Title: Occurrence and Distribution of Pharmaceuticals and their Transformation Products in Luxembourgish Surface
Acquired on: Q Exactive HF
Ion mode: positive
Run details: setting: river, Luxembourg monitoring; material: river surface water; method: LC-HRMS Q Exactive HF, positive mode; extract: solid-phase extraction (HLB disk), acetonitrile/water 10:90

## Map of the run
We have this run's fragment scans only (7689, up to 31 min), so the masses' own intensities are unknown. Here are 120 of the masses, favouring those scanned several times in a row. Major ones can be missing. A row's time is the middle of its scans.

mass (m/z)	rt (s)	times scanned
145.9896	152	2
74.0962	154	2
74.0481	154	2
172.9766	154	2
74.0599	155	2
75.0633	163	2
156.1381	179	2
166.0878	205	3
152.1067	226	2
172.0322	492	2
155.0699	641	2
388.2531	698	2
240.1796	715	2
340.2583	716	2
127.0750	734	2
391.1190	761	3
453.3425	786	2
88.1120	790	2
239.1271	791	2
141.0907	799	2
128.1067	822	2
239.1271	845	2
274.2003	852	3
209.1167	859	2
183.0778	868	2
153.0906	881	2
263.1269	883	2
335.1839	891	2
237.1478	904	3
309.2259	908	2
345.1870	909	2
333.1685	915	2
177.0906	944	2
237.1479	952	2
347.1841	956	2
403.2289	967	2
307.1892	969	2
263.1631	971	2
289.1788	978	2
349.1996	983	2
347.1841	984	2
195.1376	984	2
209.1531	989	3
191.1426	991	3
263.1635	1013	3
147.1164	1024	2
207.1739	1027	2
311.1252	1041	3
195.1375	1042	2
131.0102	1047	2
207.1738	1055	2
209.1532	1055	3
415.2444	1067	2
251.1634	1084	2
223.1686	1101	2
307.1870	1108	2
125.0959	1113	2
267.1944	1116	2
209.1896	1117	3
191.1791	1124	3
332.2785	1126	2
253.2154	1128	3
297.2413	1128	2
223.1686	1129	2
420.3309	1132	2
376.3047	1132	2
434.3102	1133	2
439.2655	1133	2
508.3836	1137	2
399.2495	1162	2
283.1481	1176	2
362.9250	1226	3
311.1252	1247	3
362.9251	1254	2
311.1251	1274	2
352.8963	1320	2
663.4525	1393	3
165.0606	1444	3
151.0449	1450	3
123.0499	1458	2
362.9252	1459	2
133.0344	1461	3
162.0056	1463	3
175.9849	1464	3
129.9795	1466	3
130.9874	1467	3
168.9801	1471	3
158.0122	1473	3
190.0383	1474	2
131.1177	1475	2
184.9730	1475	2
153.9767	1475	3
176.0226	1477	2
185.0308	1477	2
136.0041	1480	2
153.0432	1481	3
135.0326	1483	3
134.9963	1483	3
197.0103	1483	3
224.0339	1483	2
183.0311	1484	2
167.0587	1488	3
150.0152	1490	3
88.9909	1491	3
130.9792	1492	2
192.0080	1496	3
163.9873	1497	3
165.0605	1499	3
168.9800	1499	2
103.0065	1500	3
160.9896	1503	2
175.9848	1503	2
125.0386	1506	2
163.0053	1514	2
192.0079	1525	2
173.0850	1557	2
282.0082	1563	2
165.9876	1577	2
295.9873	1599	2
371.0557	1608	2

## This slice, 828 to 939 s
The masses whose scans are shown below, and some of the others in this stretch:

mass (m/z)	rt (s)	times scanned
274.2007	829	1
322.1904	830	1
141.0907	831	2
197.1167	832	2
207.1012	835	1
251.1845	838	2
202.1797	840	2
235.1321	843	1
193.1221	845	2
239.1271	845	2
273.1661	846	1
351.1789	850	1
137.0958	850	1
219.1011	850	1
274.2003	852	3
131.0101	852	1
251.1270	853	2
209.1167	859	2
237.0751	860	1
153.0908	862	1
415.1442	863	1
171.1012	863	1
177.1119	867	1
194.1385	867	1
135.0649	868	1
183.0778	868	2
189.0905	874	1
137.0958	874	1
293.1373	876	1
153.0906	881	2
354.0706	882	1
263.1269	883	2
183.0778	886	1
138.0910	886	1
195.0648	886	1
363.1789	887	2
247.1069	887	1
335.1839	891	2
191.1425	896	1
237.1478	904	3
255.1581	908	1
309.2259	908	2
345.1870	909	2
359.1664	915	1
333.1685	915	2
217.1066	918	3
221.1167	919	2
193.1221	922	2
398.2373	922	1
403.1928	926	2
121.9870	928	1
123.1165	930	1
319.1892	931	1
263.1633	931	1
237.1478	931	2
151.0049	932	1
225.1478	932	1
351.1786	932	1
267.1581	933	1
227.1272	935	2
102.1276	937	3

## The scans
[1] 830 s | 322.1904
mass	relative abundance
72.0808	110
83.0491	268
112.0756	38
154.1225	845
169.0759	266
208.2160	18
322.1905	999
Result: Best ion formula, uncertain: C20H24N3O+.
Peaks:
- 72.0808 = C4H10N+
- 83.0491 = C5H7O+
- 112.0756 = C6H10NO+
- 154.1225 = C9H16NO+
- 169.0759 = C11H9N2+
- 322.1905 = precursor

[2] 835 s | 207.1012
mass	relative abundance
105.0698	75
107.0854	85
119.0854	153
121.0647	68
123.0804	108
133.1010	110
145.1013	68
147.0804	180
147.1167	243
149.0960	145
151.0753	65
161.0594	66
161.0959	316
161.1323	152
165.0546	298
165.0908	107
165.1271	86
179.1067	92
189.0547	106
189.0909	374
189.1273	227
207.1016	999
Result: The ion is C12H15O3+.
Peaks:
- 105.0698 = C8H9+
- 107.0854 = C8H11+
- 119.0854 = C9H11+ (C3H4O3 lost)
- 121.0647 = C8H9O+ (C4H6O2 lost)
- 123.0804 = C8H11O+ (C4H4O2 lost)
- 133.1010 = C10H13+ (C2H2O3 lost)
- 145.1013 = C11H13+ (CH2O3 lost)
- 147.0804 = C10H11O+ (C2H4O2 lost)
- 149.0960 = C10H13O+ (C2H2O2 lost)
- 151.0753 = C9H11O2+ (C3H4O lost)
- 161.0594 = C10H9O2+ (C2H6O lost)
- 161.0959 = C11H13O+ (CH2O2 lost)
- 165.0546 = C9H9O3+ (C3H6 lost)
- 165.0908 = C10H13O2+ (C2H2O lost)
- 179.1067 = C11H15O2+ (CO lost)
- 189.0909 = C12H13O2+ (H2O lost)
- 207.1016 = precursor

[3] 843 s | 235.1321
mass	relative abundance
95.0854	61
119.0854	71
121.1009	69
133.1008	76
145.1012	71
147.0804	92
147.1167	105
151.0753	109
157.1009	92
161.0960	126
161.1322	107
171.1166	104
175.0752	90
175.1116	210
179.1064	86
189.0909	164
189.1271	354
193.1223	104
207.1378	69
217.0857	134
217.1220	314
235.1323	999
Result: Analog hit: Terrecyclic Acid | C=C1C(=O)CC2C3CCC(C(=O)O)C12CC3(C)C | [M+H]+ | delta -14.0157 | -CH2. So [M+H]+ of C14H18O3. Treat the relationship as a lead only.
Peaks:
- 95.0854 = C7H11+
- 119.0854 = C9H11+
- 121.1009 = C9H13+
- 133.1008 = C10H13+
- 145.1012 = C11H13+ (C3H6O3 lost)
- 147.0804 = C10H11O+ (C4H8O2 lost)
- 147.1167 = C11H15+ (C3H4O3 lost)
- 151.0753 = C9H11O2+ (C5H8O lost)
- 157.1009 = C12H13+ (C2H6O3 lost)
- 161.0960 = C11H13O+ (C3H6O2 lost)
- 161.1322 = C12H17+ (C2H2O3 lost)
- 171.1166 = C13H15+ (CH2O2 + H2O lost)
- 175.0752 = C11H11O2+ (C3H8O lost)
- 175.1116 = C12H15O+ (C2H4O2 lost)
- 189.1271 = C13H17O+ (CH2O2 lost)
- 193.1223 = C12H17O2+ (C2H2O lost)
- 207.1378 = C13H19O2+ (CO lost)
- 217.1220 = C14H17O2+ (H2O lost)
- 235.1323 = precursor

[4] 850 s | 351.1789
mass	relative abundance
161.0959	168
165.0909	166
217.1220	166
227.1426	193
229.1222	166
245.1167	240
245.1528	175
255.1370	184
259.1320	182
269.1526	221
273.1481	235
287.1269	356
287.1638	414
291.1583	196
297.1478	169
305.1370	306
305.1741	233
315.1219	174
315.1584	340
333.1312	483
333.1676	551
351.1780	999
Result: Likely formula C19H26O6 ([M+H]+, ion C19H27O6+).
Peaks:
- 161.0959 = C11H13O+
- 165.0909 = C10H13O2+
- 217.1220 = C14H17O2+
- 227.1426 = C16H19O+
- 229.1222 = C15H17O2+
- 245.1167 = C15H17O3+
- 245.1528 = C16H21O2+
- 255.1370 = C17H19O2+
- 259.1320 = C16H19O3+ (C3H8O3 lost)
- 269.1526 = C18H21O2+
- 273.1481 = C17H21O3+ (C2H6O3 lost)
- 287.1269 = C17H19O4+
- 287.1638 = C18H23O3+ (CH2O2 + H2O lost)
- 291.1583 = C17H23O4+ (C2H4O2 lost)
- 297.1478 = C19H21O3+ (3 H2O lost)
- 305.1370 = C17H21O5+ (C2H6O lost)
- 305.1741 = C18H25O4+ (CH2O2 lost)
- 315.1584 = C19H23O4+ (2 H2O lost)
- 351.1780 = precursor

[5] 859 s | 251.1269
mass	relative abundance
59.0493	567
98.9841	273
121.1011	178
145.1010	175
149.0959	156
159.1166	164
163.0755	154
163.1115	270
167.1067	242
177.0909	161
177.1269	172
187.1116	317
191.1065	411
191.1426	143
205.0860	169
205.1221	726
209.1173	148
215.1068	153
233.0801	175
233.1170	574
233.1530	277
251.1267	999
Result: Likely formula C14H18O4 ([M+H]+, ion C14H19O4+).
Peaks:
- 59.0493 = C3H7O+
- 121.1011 = C9H13+
- 145.1010 = C11H13+
- 149.0959 = C10H13O+
- 159.1166 = C12H15+ (C2H4O4 lost)
- 163.0755 = C10H11O2+ (C4H8O2 lost)
- 163.1115 = C11H15O+ (C3H4O3 lost)
- 167.1067 = C10H15O2+ (C4H4O2 lost)
- 177.0909 = C11H13O2+ (C3H6O2 lost)
- 177.1269 = C12H17O+ (C2H2O3 lost)
- 187.1116 = C13H15O+ (CH2O2 + H2O lost)
- 191.1065 = C12H15O2+ (C2H4O2 lost)
- 205.0860 = C12H13O3+ (C2H6O lost)
- 205.1221 = C13H17O2+ (CH2O2 lost)
- 209.1173 = C12H17O3+ (C2H2O lost)
- 215.1068 = C14H15O2+ (2 H2O lost)
- 233.1170 = C14H17O3+ (H2O lost)
- 251.1267 = precursor

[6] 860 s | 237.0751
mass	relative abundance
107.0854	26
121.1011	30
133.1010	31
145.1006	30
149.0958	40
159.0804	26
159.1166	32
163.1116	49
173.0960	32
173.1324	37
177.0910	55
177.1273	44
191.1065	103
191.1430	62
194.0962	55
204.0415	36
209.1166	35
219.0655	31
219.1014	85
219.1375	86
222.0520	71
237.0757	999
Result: Best ion formula, uncertain: C12H13O5+.

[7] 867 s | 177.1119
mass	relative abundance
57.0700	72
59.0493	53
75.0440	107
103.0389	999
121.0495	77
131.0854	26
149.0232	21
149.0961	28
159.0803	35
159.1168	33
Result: Likely formula C8H16O4 ([M+H]+, ion C8H17O4+).
Candidates for C8H16O4 [M+H]+, with the chance of each:
- 0.19 (2-butoxyethoxy)acetic acid, CCCCOCCOCC(=O)O
- 0.03 2-butoxyethyl 2-hydroxyacetate, CCCCOCCOC(=O)CO
- 0.78 other
Peaks:
- 57.0700 = C4H9+
- 59.0493 = C3H7O+
- 75.0440 = C3H7O2+
- 103.0389 = C4H7O3+ (C4H10O lost)
- 121.0495 = C4H9O4+ (C4H8 lost)

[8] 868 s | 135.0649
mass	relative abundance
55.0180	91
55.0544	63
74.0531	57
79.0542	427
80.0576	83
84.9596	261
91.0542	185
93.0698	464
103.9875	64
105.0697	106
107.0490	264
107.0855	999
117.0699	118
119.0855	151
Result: Fragments with one fitting formula: 55.0544 C4H7+.

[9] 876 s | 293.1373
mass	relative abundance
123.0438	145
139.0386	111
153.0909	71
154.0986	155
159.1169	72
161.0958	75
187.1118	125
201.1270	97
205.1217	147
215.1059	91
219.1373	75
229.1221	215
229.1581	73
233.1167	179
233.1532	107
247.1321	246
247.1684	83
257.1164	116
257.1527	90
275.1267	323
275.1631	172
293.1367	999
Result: The ion is C16H21O5+.
Peaks:
- 123.0438 = C7H7O2+
- 139.0386 = C7H7O3+
- 153.0909 = C9H13O2+
- 159.1169 = C12H15+
- 161.0958 = C11H13O+
- 187.1118 = C13H15O+
- 201.1270 = C14H17O+ (C2H4O4 lost)
- 205.1217 = C13H17O2+ (C3H4O3 lost)
- 215.1059 = C14H15O2+ (C2H6O3 lost)
- 219.1373 = C14H19O2+ (C2H2O3 lost)
- 229.1221 = C15H17O2+ (CH2O2 + H2O lost)
- 233.1167 = C14H17O3+ (C2H4O2 lost)
- 247.1321 = C15H19O3+ (CH2O2 lost)
- 257.1164 = C16H17O3+ (2 H2O lost)
- 275.1267 = C16H19O4+ (H2O lost)
- 293.1367 = precursor

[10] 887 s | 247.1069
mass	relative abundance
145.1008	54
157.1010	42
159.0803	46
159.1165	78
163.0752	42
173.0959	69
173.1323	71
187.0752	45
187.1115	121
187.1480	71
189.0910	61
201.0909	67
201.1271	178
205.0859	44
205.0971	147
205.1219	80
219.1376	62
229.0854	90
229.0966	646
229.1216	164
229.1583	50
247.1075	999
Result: Neutral losses: H2O to 229.0966, C2H2O to 205.0971. Tentative formulas, best first: C13H15N2O3+ 0.86. Top candidate: [M+H]+ of C13H14N2O3. Under C13H15N2O3+: peaks explained: 229.0966 C13H13N2O2+, 205.0971 C11H13N2O2+, 205.0859 C12H13O3+, 189.0910 C12H13O2+, 187.0752 C12H11O2+, 173.0959 C12H13O+, 163.0752 C10H11O2+, 159.1165 C12H15+, 159.0803 C11H11O+, 157.1010 C12H13+, 145.1008 C11H13+.

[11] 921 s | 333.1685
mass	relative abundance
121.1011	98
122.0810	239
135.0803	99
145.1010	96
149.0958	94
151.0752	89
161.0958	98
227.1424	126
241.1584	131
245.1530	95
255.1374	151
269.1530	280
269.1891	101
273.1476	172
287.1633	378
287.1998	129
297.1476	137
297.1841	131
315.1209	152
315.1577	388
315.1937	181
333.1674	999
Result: Neutral losses: H2O to 315.1577, CH2O2 to 287.1633, C2H4O2 to 273.1476, CH2O2 + H2O to 269.1530. Tentative formulas, best first: C19H25O5+ 0.90. Under C19H25O5+: fragment formulas: 315.1577 C19H23O4+, 297.1476 C19H21O3+, 287.1633 C18H23O3+, 273.1476 C17H21O3+, 269.1530 C18H21O2+, 255.1374 C17H19O2+, 245.1530 C16H21O2+, 241.1584 C17H21O+, 227.1424 C16H19O+, 161.0958 C11H13O+, 151.0752 C9H11O2+, 149.0958 C10H13O+, 145.1010 C11H13+, 135.0803 C9H11O+, 121.1011 C9H13+. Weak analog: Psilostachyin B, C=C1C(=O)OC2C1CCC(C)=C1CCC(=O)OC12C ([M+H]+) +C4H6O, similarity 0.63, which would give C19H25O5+.

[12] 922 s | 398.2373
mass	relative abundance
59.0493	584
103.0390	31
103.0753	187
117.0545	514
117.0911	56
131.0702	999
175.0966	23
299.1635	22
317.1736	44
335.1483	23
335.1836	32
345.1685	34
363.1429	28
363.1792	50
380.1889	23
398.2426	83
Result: Likely formula C17H32O9 ([M+NH4]+, ion C17H36NO9+). Likely class: Carboxylic acids and derivatives.
Peaks:
- 59.0493 = C3H7O+
- 103.0753 = C5H11O2+
- 117.0545 = C5H9O3+
- 117.0911 = C6H13O2+
- 131.0702 = C6H11O3+
- 398.2426 = precursor

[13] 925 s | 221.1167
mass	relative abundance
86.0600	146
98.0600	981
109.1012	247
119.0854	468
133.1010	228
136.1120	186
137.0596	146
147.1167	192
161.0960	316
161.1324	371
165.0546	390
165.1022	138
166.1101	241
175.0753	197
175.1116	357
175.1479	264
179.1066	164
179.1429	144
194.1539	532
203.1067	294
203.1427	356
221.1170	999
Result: The ion is C13H17O3+.
Peaks:
- 109.1012 = C8H13+
- 119.0854 = C9H11+
- 133.1010 = C10H13+ (C3H4O3 lost)
- 137.0596 = C8H9O2+ (C5H8O lost)
- 147.1167 = C11H15+ (C2H2O3 lost)
- 161.0960 = C11H13O+ (C2H4O2 lost)
- 165.0546 = C9H9O3+ (C4H8 lost)
- 175.0753 = C11H11O2+ (C2H6O lost)
- 175.1116 = C12H15O+ (CH2O2 lost)
- 179.1066 = C11H15O2+ (C2H2O lost)
- 203.1067 = C13H15O2+ (H2O lost)
- 221.1170 = precursor

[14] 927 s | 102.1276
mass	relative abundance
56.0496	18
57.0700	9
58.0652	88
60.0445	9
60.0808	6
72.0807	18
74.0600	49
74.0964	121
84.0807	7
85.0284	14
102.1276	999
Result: [M+H]+ of C6H15N; best candidate, uncertain: Triethylamine, CCN(CC)CC. Likely class: Organonitrogen compounds.
Candidates for C6H15N [M+H]+, with the chance of each:
- 0.56 Triethylamine, CCN(CC)CC
- 0.44 other
Peaks:
- 57.0700 = C4H9+ (C2H7N lost)
- 58.0652 = C3H8N+ (C3H8 lost)
- 60.0808 = C3H10N+ (C3H6 lost)
- 72.0807 = C4H10N+ (C2H6 lost)
- 74.0964 = C4H12N+ (C2H4 lost)
- 102.1276 = precursor

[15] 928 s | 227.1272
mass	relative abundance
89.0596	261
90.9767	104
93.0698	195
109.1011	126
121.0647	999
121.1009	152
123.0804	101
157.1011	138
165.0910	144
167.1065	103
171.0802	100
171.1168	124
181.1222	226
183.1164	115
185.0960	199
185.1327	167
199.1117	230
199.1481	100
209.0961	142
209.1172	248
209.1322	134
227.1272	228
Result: [M+H]+ of C12H18O4; best candidate, uncertain: 2-[2-(2-phenoxyethoxy)ethoxy]ethanol, OCCOCCOCCOc1ccccc1.
Candidates for C12H18O4 [M+H]+, with the chance of each:
- 0.56 2-[2-(2-phenoxyethoxy)ethoxy]ethanol, OCCOCCOCCOc1ccccc1
- 0.05 2-[1-(2-phenoxyethoxy)ethoxy]ethanol, CC(OCCO)OCCOc1ccccc1
- 0.39 other
Peaks:
- 89.0596 = C4H9O2+
- 93.0698 = C7H9+
- 109.1011 = C8H13+
- 121.0647 = C8H9O+
- 121.1009 = C9H13+
- 123.0804 = C8H11O+
- 165.0910 = C10H13O2+ (C2H6O2 lost)
- 167.1065 = C10H15O2+ (C2H4O2 lost)
- 181.1222 = C11H17O2+ (CH2O2 lost)
- 209.1172 = C12H17O3+ (H2O lost)
- 227.1272 = precursor

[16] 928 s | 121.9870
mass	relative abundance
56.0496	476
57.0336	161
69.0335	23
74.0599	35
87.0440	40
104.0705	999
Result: No confident match or formula.

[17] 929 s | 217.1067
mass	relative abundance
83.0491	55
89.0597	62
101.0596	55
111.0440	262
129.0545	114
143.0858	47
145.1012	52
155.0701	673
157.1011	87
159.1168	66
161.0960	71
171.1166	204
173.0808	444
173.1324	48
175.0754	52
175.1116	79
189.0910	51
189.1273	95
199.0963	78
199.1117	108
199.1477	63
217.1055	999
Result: Likely formula C10H16O5 ([M+H]+, ion C10H17O5+).
Peaks:
- 83.0491 = C5H7O+
- 89.0597 = C4H9O2+
- 101.0596 = C5H9O2+
- 111.0440 = C6H7O2+
- 129.0545 = C6H9O3+ (C4H8O2 lost)
- 155.0701 = C8H11O3+ (C2H6O2 lost)
- 173.0808 = C8H13O4+ (C2H4O lost)
- 199.0963 = C10H15O4+ (H2O lost)
- 217.1055 = precursor

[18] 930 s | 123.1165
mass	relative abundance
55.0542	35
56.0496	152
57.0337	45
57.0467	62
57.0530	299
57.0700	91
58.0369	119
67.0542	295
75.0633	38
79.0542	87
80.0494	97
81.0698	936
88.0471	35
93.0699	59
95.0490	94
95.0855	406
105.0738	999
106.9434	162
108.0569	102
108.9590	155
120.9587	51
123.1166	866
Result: The ion is C9H15+.

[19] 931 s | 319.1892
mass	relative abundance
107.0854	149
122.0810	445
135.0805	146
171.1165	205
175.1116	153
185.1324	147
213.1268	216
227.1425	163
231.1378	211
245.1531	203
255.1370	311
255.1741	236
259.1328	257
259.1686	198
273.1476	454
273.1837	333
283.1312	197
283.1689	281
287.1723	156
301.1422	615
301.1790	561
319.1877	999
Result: Neutral losses: H2O to 301.1790, 2 H2O to 283.1689, CH2O2 to 273.1837, C2H6O to 273.1476. Fragments with one fitting formula: 171.1165 C13H15+, 135.0805 C9H11O+, 107.0854 C8H11+.

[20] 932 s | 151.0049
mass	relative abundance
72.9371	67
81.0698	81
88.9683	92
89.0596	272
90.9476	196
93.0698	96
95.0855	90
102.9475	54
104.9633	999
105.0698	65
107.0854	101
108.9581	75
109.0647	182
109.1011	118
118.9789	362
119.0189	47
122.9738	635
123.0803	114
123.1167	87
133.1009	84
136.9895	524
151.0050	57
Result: Likely inorganic or metal-containing ion.

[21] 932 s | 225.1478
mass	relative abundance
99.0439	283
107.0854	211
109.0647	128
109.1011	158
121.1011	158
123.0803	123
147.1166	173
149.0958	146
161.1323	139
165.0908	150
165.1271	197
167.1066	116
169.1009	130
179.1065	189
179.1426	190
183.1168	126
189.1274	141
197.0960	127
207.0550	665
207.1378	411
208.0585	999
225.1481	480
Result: Likely formula C13H20O3 ([M+H]+, ion C13H21O3+).
Peaks:
- 99.0439 = C5H7O2+
- 107.0854 = C8H11+
- 109.0647 = C7H9O+
- 109.1011 = C8H13+
- 121.1011 = C9H13+
- 123.0803 = C8H11O+
- 147.1166 = C11H15+ (C2H6O3 lost)
- 149.0958 = C10H13O+ (C3H8O2 lost)
- 161.1323 = C12H17+ (CH2O2 + H2O lost)
- 165.0908 = C10H13O2+ (C3H8O lost)
- 165.1271 = C11H17O+ (C2H4O2 lost)
- 167.1066 = C10H15O2+ (C3H6O lost)
- 179.1065 = C11H15O2+ (C2H6O lost)
- 179.1426 = C12H19O+ (CH2O2 lost)
- 189.1274 = C13H17O+ (2 H2O lost)
- 207.1378 = C13H19O2+ (H2O lost)
- 225.1481 = precursor

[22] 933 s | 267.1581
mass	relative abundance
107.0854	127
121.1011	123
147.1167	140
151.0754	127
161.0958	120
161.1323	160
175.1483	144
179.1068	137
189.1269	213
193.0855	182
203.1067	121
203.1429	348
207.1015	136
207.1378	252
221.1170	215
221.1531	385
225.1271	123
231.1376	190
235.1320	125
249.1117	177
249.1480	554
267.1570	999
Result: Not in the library, but it fragments like parthenolide (C=C1C(=O)OC2C1CCC(C)=CCCC1(C)OC21) offset by +18.0106 = +H2O. Ion formula C15H23O4+. The link is tentative.
Peaks:
- 107.0854 = C8H11+
- 121.1011 = C9H13+
- 147.1167 = C11H15+
- 151.0754 = C9H11O2+
- 161.0958 = C11H13O+
- 161.1323 = C12H17+
- 175.1483 = C13H19+ (C2H4O4 lost)
- 179.1068 = C11H15O2+ (C4H8O2 lost)
- 189.1269 = C13H17O+ (C2H6O3 lost)
- 193.0855 = C11H13O3+ (C4H10O lost)
- 203.1067 = C13H15O2+
- 203.1429 = C14H19O+ (CH2O2 + H2O lost)
- 207.1015 = C12H15O3+ (C3H8O lost)
- 207.1378 = C13H19O2+ (C2H4O2 lost)
- 221.1170 = C13H17O3+ (C2H6O lost)
- 221.1531 = C14H21O2+ (CH2O2 lost)
- 231.1376 = C15H19O2+ (2 H2O lost)
- 249.1480 = C15H21O3+ (H2O lost)
- 267.1570 = precursor

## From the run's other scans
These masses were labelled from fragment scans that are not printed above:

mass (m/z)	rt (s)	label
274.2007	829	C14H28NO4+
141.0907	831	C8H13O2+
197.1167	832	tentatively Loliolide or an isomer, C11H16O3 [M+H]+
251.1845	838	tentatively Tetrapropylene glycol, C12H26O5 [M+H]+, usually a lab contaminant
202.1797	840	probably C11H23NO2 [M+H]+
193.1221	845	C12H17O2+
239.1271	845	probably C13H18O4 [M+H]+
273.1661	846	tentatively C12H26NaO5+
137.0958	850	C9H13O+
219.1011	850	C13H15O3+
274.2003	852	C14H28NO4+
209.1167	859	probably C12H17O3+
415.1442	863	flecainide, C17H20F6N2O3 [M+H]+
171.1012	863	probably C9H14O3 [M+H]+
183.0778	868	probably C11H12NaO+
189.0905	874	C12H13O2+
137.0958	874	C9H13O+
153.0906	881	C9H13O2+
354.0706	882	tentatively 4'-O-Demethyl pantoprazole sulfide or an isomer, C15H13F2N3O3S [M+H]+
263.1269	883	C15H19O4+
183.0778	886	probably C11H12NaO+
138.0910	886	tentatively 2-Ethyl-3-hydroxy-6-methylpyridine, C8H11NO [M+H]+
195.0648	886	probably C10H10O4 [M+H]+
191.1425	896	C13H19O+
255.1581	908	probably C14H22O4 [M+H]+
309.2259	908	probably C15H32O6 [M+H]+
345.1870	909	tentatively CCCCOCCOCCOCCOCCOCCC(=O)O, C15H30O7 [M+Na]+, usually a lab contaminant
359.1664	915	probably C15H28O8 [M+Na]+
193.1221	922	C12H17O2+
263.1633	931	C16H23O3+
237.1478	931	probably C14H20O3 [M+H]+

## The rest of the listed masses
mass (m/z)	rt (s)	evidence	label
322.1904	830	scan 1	tentatively C20H24N3O+
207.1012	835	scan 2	C12H15O3+
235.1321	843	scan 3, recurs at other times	probably C14H18O3 [M+H]+ (perhaps background, or a peak's tail)
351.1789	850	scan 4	probably C19H26O6 [M+H]+
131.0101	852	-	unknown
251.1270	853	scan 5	probably C14H18O4 [M+H]+
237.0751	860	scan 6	tentatively C12H13O5+
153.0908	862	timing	probably [M+H-H2O]+ of the molecule that gives 171.1012 (C9H14O3)
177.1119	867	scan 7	probably C8H16O4 [M+H]+
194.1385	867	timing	probably [M+NH4]+ of the molecule that gives 177.1119 (C8H16O4)
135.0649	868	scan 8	unknown
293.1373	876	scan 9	C16H21O5+
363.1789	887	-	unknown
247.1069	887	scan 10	unknown
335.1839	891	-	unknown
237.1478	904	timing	probably [M+H-H2O]+ of the molecule that gives 255.1581 (C14H22O4)
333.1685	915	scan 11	unknown
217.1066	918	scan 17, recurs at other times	probably C10H16O5 [M+H]+ (perhaps background, or a peak's tail)
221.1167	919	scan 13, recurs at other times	C13H17O3+ (perhaps background, or a peak's tail)
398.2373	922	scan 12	probably C17H32O9 [M+NH4]+
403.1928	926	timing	probably [M+Na]+ of the molecule that gives 398.2373 (C17H32O9)
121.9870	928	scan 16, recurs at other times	unknown (perhaps background, or a peak's tail)
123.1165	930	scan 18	probably C9H15+
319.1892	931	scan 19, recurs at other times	unknown (perhaps background, or a peak's tail)
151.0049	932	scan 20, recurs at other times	probably an inorganic or metal-containing ion (perhaps background, or a peak's tail)
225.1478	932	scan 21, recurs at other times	probably C13H20O3 [M+H]+ (perhaps background, or a peak's tail)
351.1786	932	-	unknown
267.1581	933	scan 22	C15H23O4+
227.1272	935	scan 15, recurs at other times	tentatively 2-[2-(2-phenoxyethoxy)ethoxy]ethanol, C12H18O4 [M+H]+, usually a lab contaminant (perhaps background, or a peak's tail)
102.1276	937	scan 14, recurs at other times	tentatively Triethylamine, C6H15N [M+H]+, usually a lab contaminant (perhaps background, or a peak's tail)

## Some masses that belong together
- At 863 s, 2 masses probably come from one molecule, C9H14O3: 171.1012 [M+H]+ and 153.0908 [M+H-H2O]+.
- At 867 s, 2 masses probably come from one molecule, C8H16O4: 177.1119 [M+H]+ and 194.1385 [M+NH4]+.
- At 908 s, 2 masses probably come from one molecule, C14H22O4: 255.1581 [M+H]+ and 237.1478 [M+H-H2O]+.
- At 922 s, 2 masses probably come from one molecule, C17H32O9: 398.2373 [M+NH4]+ and 403.1928 [M+Na]+.